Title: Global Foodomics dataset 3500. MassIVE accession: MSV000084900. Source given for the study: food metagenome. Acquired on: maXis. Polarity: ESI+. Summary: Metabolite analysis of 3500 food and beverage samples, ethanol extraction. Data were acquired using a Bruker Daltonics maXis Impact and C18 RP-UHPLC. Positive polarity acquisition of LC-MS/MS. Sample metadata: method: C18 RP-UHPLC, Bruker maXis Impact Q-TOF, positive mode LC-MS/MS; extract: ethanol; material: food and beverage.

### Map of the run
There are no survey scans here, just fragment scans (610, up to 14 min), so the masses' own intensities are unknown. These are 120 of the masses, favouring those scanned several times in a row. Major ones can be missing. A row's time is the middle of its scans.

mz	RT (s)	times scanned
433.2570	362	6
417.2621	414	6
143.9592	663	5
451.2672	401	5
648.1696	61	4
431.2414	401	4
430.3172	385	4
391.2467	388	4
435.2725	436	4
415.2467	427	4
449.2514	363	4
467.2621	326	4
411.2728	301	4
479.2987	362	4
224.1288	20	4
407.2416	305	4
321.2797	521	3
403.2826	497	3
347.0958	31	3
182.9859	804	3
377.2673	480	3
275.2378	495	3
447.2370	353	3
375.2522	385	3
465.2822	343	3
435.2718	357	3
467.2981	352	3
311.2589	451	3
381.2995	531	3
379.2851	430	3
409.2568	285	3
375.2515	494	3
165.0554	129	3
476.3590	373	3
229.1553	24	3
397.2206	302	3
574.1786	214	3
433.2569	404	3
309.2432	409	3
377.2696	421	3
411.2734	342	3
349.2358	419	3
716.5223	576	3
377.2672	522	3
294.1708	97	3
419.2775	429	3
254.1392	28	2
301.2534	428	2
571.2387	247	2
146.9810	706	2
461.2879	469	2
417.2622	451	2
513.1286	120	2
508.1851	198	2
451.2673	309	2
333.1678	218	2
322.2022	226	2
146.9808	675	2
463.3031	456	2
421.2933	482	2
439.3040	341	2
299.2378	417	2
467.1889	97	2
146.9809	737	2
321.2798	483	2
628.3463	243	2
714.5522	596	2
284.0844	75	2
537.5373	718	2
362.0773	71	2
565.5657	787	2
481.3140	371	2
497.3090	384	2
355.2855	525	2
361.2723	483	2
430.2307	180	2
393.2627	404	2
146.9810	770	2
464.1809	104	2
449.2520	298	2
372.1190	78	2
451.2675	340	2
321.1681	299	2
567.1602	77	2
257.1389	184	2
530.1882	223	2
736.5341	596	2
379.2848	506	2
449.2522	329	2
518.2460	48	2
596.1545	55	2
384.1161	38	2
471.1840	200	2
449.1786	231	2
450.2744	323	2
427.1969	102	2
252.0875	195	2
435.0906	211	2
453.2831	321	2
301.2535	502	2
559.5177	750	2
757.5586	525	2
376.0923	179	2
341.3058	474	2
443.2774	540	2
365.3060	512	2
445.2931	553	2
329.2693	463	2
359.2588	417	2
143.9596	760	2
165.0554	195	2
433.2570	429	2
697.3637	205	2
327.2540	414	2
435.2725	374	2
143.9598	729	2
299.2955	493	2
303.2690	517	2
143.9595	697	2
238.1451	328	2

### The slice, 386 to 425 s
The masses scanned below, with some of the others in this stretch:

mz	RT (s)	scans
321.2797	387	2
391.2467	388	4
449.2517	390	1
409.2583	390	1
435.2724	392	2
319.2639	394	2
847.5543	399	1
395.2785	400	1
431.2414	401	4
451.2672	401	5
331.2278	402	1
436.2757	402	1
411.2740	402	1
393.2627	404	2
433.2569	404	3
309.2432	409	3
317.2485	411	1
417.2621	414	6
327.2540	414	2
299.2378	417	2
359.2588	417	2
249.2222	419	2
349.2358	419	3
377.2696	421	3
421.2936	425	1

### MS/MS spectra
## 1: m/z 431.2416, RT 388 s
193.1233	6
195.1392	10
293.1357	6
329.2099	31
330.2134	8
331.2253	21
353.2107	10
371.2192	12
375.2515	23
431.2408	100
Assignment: Likely formula C23H36O6 ([M+Na]+, ion C23H36NaO6+).
Fragment ions:
- 431.2408 C23H36NaO6+ (precursor)
- 375.2515 C21H36NaO4+ loss of C2O2
- 353.2107 C21H30NaO3+ loss of C2H6O3
- 331.2253 C19H32NaO3+
- 329.2099 C19H30NaO3+
- 195.1392 C12H19O2+
- 193.1233 C12H17O2+

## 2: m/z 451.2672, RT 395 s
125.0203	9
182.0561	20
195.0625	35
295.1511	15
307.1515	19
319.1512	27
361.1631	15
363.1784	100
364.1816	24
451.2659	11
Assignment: Tentative composition C23H40NaO7+. A better scan would help confirm this.

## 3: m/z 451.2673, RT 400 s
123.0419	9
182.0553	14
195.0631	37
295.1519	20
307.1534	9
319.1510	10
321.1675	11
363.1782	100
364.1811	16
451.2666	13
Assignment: Likely formula C23H40O7 ([M+Na]+, ion C23H40NaO7+).
Fragment ions:
- 451.2666 C23H40NaO7+ (precursor)
- 363.1782 C18H28NaO6+ loss of C5H12O
- 321.1675 C16H26NaO5+
- 307.1534 C15H24NaO5+
- 295.1519 C14H24NaO5+
- 195.0631 C8H12NaO4+
- 123.0419 C5H8NaO2+

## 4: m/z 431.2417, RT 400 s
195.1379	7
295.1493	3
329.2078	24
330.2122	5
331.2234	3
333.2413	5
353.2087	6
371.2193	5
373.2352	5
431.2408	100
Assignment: Tentative composition C23H36NaO6+. A better scan would help confirm this.

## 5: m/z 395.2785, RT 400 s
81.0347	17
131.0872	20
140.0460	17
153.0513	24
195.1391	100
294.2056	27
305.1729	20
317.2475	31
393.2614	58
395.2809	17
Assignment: Fragments with one fitting formula: 140.0460 C5H6N3O2+, 81.0347 C5H5O+.

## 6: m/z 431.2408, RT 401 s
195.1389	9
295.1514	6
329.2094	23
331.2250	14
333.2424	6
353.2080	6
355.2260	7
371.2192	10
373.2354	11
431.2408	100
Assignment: Likely formula C23H36O6 ([M+Na]+, ion C23H36NaO6+).
Fragment ions:
- 431.2408 C23H36NaO6+ (precursor)
- 373.2354 C21H34NaO4+ loss of C2H2O2
- 355.2260 C21H32NaO3+ loss of C2H4O3
- 333.2424 C19H34NaO3+ loss of C4H2O3
- 331.2250 C19H32NaO3+
- 329.2094 C19H30NaO3+
- 195.1389 C12H19O2+

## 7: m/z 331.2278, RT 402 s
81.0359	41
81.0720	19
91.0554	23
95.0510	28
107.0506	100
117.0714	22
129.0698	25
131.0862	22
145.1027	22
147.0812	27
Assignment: Tentative composition C21H31O3+. This ion alone may not settle the call.
Fragment ions:
- 147.0812 C10H11O+
- 145.1027 C11H13+
- 131.0862 C10H11+
- 129.0698 C10H9+
- 117.0714 C9H9+
- 107.0506 C7H7O+
- 91.0554 C7H7+

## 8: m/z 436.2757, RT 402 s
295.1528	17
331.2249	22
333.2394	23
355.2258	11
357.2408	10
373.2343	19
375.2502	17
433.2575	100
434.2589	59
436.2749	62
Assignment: Composition C23H40NaO6+; not identified further. What was isolated is the M+1 isotope of that ion.

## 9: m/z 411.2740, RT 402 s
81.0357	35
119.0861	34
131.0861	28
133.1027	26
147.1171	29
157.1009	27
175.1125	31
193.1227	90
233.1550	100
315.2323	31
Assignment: Tentative composition C23H39O6+.
Fragment ions:
- 315.2323 C21H31O2+
- 233.1550 C15H21O2+
- 193.1227 C12H17O2+
- 175.1125 C12H15O+
- 147.1171 C11H15+
- 133.1027 C10H13+
- 131.0861 C10H11+
- 119.0861 C9H11+

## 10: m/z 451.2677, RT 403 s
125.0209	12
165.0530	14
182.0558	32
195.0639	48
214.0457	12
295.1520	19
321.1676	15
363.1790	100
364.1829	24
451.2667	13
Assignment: Likely formula C23H40O7 ([M+Na]+, ion C23H40NaO7+).
Fragment ions:
- 451.2667 C23H40NaO7+ (precursor)
- 363.1790 C18H28NaO6+ loss of C5H12O
- 321.1676 C16H26NaO5+
- 295.1520 C14H24NaO5+
- 195.0639 C8H12NaO4+
- 165.0530 C7H10NaO3+
- 125.0209 C4H6NaO3+

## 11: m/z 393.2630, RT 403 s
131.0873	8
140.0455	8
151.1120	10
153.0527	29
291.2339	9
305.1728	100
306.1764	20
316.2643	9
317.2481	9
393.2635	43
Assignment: Tentative composition C23H37O5+. This ion alone may not settle the call.

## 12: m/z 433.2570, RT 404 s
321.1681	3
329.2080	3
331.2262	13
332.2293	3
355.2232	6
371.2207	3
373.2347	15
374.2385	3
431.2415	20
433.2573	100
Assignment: Composition C23H38NaO6+; not identified further. A better scan would help confirm this.

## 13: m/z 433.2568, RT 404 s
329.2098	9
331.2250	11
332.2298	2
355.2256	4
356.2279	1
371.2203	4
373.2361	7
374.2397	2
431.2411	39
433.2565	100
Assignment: Composition C23H38NaO6+; not identified further. A better scan would help confirm this.

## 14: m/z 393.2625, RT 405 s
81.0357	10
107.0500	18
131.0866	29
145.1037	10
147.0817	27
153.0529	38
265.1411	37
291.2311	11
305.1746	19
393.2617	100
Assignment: Tentative composition C21H38NaO5+.
Fragment ions:
- 393.2617 C21H38NaO5+ (precursor)
- 305.1746 C16H26NaO4+ loss of C5H12O
- 291.2311 C17H32NaO2+
- 265.1411 C13H22NaO4+
- 153.0529 C6H10NaO3+
- 147.0817 C10H11O+
- 131.0866 C10H11+
- 107.0500 C7H7O+

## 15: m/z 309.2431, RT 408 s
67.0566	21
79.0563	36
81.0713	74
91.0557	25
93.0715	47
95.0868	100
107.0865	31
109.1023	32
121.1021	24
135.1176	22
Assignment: Composition C19H33O3+; not identified further.
Fragment ions:
- 135.1176 C10H15+
- 121.1021 C9H13+
- 109.1023 C8H13+
- 107.0865 C8H11+
- 95.0868 C7H11+
- 91.0557 C7H7+
- 81.0713 C6H9+
Chance of each structure for C19H34O4 [M+H-H2O]+:
- Avocadyne Acetate, C#CCCCCCCCCCCCC(O)CC(O)COC(C)=O 0.11
- none of these 0.89

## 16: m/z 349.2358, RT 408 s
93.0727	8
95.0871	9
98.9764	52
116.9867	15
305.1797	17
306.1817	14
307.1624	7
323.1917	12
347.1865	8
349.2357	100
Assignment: Composition C19H34NaO4+; not identified further. This ion alone may not settle the call.

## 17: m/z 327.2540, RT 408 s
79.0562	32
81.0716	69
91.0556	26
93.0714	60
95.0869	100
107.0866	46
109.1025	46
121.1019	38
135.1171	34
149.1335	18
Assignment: Likely formula C19H34O4 ([M+H]+, ion C19H35O4+). Class: Fatty Acyls.
Fragment ions:
- 149.1335 C11H17+
- 135.1171 C10H15+
- 121.1019 C9H13+
- 109.1025 C8H13+
- 107.0866 C8H11+
- 95.0869 C7H11+
- 91.0556 C7H7+

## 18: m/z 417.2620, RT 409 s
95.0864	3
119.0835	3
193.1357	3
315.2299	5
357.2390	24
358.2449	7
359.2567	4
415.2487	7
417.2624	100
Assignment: Likely formula C23H38O5 ([M+Na]+, ion C23H38NaO5+).

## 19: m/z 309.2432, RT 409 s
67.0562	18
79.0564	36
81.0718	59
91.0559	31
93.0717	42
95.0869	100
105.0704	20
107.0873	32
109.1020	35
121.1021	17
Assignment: Comes out with scan 17, and together they fit one molecule, C19H34O4, as [M+H]+ there and [M+H-H2O]+ here. That would make the ion C19H33O3+.

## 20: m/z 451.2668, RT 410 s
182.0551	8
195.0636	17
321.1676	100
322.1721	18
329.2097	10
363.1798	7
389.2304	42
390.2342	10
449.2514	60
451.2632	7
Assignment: Tentative composition C23H40NaO7+. A better scan would help confirm this.
Fragment ions:
- 389.2304 C21H34NaO5+ loss of C2H6O2
- 363.1798 C18H28NaO6+ loss of C5H12O
- 329.2097 C19H30NaO3+
- 321.1676 C16H26NaO5+
- 195.0636 C8H12NaO4+

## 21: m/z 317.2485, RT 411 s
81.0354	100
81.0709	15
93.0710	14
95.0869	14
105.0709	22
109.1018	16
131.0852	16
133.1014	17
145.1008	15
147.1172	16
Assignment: Composition C21H33O2+; not identified further. This ion alone may not settle the call.
Fragment ions:
- 147.1172 C11H15+
- 133.1014 C10H13+
- 109.1018 C8H13+
- 105.0709 C8H9+
- 95.0869 C7H11+
- 93.0710 C7H9+
- 81.0709 C6H9+

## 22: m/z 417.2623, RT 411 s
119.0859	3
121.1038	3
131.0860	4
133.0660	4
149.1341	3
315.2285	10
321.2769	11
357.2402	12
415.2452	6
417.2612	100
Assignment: Tentative composition C23H38NaO5+.

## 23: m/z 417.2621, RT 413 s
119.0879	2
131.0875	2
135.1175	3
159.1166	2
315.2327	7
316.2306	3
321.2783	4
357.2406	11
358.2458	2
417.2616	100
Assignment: Tentative composition C23H38NaO5+.
Fragment ions:
- 417.2616 C23H38NaO5+ (precursor)
- 357.2406 C21H34NaO3+ loss of C2H4O2
- 135.1175 C10H15+

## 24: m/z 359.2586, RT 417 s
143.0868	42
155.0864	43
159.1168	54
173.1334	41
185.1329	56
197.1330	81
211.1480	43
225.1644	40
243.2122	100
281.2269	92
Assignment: Composition C23H35O3+; not identified further.
Fragment ions:
- 281.2269 C21H29+ loss of C2H6O3
- 243.2122 C18H27+
- 225.1644 C17H21+
- 197.1330 C15H17+
- 185.1329 C14H17+
- 173.1334 C13H17+
- 159.1168 C12H15+
- 155.0864 C12H11+
- 143.0868 C11H11+

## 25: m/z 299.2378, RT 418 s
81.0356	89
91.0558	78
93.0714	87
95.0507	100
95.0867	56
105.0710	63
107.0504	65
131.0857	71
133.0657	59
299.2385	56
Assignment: Composition C21H31O+; not identified further.
Fragment ions:
- 299.2385 C21H31O+ (precursor)
- 133.0657 C9H9O+
- 131.0857 C10H11+
- 107.0504 C7H7O+
- 105.0710 C8H9+
- 95.0867 C7H11+
- 95.0507 C6H7O+
- 93.0714 C7H9+

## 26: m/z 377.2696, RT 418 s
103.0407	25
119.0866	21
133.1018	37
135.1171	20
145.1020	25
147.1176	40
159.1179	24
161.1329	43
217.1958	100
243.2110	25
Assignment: Tentative composition C21H38NaO4+.
Fragment ions:
- 217.1958 C16H25+
- 161.1329 C12H17+
- 159.1179 C12H15+
- 147.1176 C11H15+
- 145.1020 C11H13+
- 135.1171 C10H15+
- 133.1018 C10H13+
- 119.0866 C9H11+

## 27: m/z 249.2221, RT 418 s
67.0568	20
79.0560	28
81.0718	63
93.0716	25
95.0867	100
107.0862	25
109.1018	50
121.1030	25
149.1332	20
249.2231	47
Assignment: Tentative composition C17H29O+. This spectrum alone may not be enough to confirm it.
Fragment ions:
- 249.2231 C17H29O+ (precursor)
- 149.1332 C11H17+
- 109.1018 C8H13+
- 107.0862 C8H11+
- 95.0867 C7H11+

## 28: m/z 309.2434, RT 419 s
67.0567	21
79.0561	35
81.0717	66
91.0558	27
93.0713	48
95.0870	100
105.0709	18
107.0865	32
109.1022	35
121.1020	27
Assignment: Appears at about the same time as scan 17, and together they fit one molecule, C19H34O4, as [M+H]+ there and [M+H-H2O]+ here. That would make the ion C19H33O3+.
Fragment ions:
- 121.1020 C9H13+
- 109.1022 C8H13+
- 107.0865 C8H11+
- 105.0709 C8H9+
- 95.0870 C7H11+
- 93.0713 C7H9+

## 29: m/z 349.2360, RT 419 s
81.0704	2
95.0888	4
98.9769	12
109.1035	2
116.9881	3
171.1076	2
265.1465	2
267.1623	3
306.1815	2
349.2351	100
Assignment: Composition C19H34NaO4+; not identified further. This ion alone may not settle the call.

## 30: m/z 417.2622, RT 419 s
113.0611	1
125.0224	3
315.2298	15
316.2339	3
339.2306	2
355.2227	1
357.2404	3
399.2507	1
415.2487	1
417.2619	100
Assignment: Likely formula C23H38O5 ([M+Na]+, ion C23H38NaO5+). A better scan would help confirm this.
Fragment ions:
- 417.2619 C23H38NaO5+ (precursor)
- 399.2507 C23H36NaO4+ loss of H2O
- 357.2404 C21H34NaO3+ loss of C2H4O2
- 339.2306 C21H32NaO2+ loss of C2H6O3
- 315.2298 C19H32NaO2+
- 125.0224 C4H6NaO3+
- 113.0611 C6H9O2+

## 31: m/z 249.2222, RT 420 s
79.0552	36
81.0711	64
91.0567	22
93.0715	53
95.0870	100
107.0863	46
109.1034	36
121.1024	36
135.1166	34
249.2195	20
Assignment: Tentative composition C17H29O+. This spectrum alone may not be enough to confirm it.
Fragment ions:
- 121.1024 C9H13+
- 107.0863 C8H11+
- 95.0870 C7H11+
- 81.0711 C6H9+
- 79.0552 C6H7+

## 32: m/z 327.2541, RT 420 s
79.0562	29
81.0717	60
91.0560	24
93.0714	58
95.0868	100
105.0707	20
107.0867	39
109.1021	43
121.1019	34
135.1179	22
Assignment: Likely formula C19H34O4 ([M+H]+, ion C19H35O4+). Class: Fatty Acyls.
Fragment ions:
- 135.1179 C10H15+
- 121.1019 C9H13+
- 109.1021 C8H13+
- 107.0867 C8H11+
- 105.0707 C8H9+
- 95.0868 C7H11+
- 93.0714 C7H9+

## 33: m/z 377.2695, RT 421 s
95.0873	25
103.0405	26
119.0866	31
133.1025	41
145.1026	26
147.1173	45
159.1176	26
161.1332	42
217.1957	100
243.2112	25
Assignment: Tentative composition C21H38NaO4+.
Fragment ions:
- 243.2112 C18H27+
- 217.1957 C16H25+
- 161.1332 C12H17+
- 159.1176 C12H15+
- 147.1173 C11H15+
- 145.1026 C11H13+
- 133.1025 C10H13+
- 119.0866 C9H11+
- 103.0405 C4H7O3+

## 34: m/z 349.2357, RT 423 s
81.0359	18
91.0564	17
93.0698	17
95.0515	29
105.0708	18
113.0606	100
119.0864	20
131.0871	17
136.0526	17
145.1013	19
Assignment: Likely formula C19H34O4 ([M+Na]+, ion C19H34NaO4+). Class: Fatty Acyls. This ion alone may not settle the call.
Fragment ions:
- 145.1013 C11H13+
- 136.0526 C8H8O2+•
- 131.0871 C10H11+
- 119.0864 C9H11+
- 113.0606 C6H9O2+
- 105.0708 C8H9+
- 93.0698 C7H9+

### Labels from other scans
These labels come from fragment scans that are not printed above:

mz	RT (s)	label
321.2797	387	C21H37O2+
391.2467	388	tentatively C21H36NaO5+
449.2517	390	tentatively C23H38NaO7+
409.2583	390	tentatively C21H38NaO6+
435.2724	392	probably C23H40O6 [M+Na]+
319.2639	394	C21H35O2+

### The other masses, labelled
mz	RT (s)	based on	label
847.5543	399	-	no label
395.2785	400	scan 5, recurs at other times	no label (perhaps background, or a peak's tail)
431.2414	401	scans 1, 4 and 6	probably C23H36O6 [M+Na]+
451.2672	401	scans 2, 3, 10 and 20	probably C23H40O7 [M+Na]+
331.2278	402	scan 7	tentatively C21H31O3+
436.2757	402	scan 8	perhaps an isotope peak of C23H40NaO6+
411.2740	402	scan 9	tentatively C23H39O6+
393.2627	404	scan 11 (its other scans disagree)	tentatively C23H37O5+
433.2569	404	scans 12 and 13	probably C23H38NaO6+
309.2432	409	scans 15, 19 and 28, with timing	probably [M+H-H2O]+ of the molecule that gives 327.2540 (C19H34O4)
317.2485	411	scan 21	probably C21H33O2+
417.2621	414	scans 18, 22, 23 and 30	probably C23H38O5 [M+Na]+
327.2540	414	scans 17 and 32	probably C19H34O4 [M+H]+
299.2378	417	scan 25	C21H31O+
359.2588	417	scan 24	C23H35O3+
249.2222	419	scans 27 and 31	tentatively C17H29O+
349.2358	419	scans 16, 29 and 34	probably C19H34O4 [M+Na]+
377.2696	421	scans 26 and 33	tentatively C21H38NaO4+
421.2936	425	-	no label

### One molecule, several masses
- At 414 s, 2 masses probably come from one molecule, C19H34O4: 327.2540 [M+H]+ and 309.2432 [M+H-H2O]+.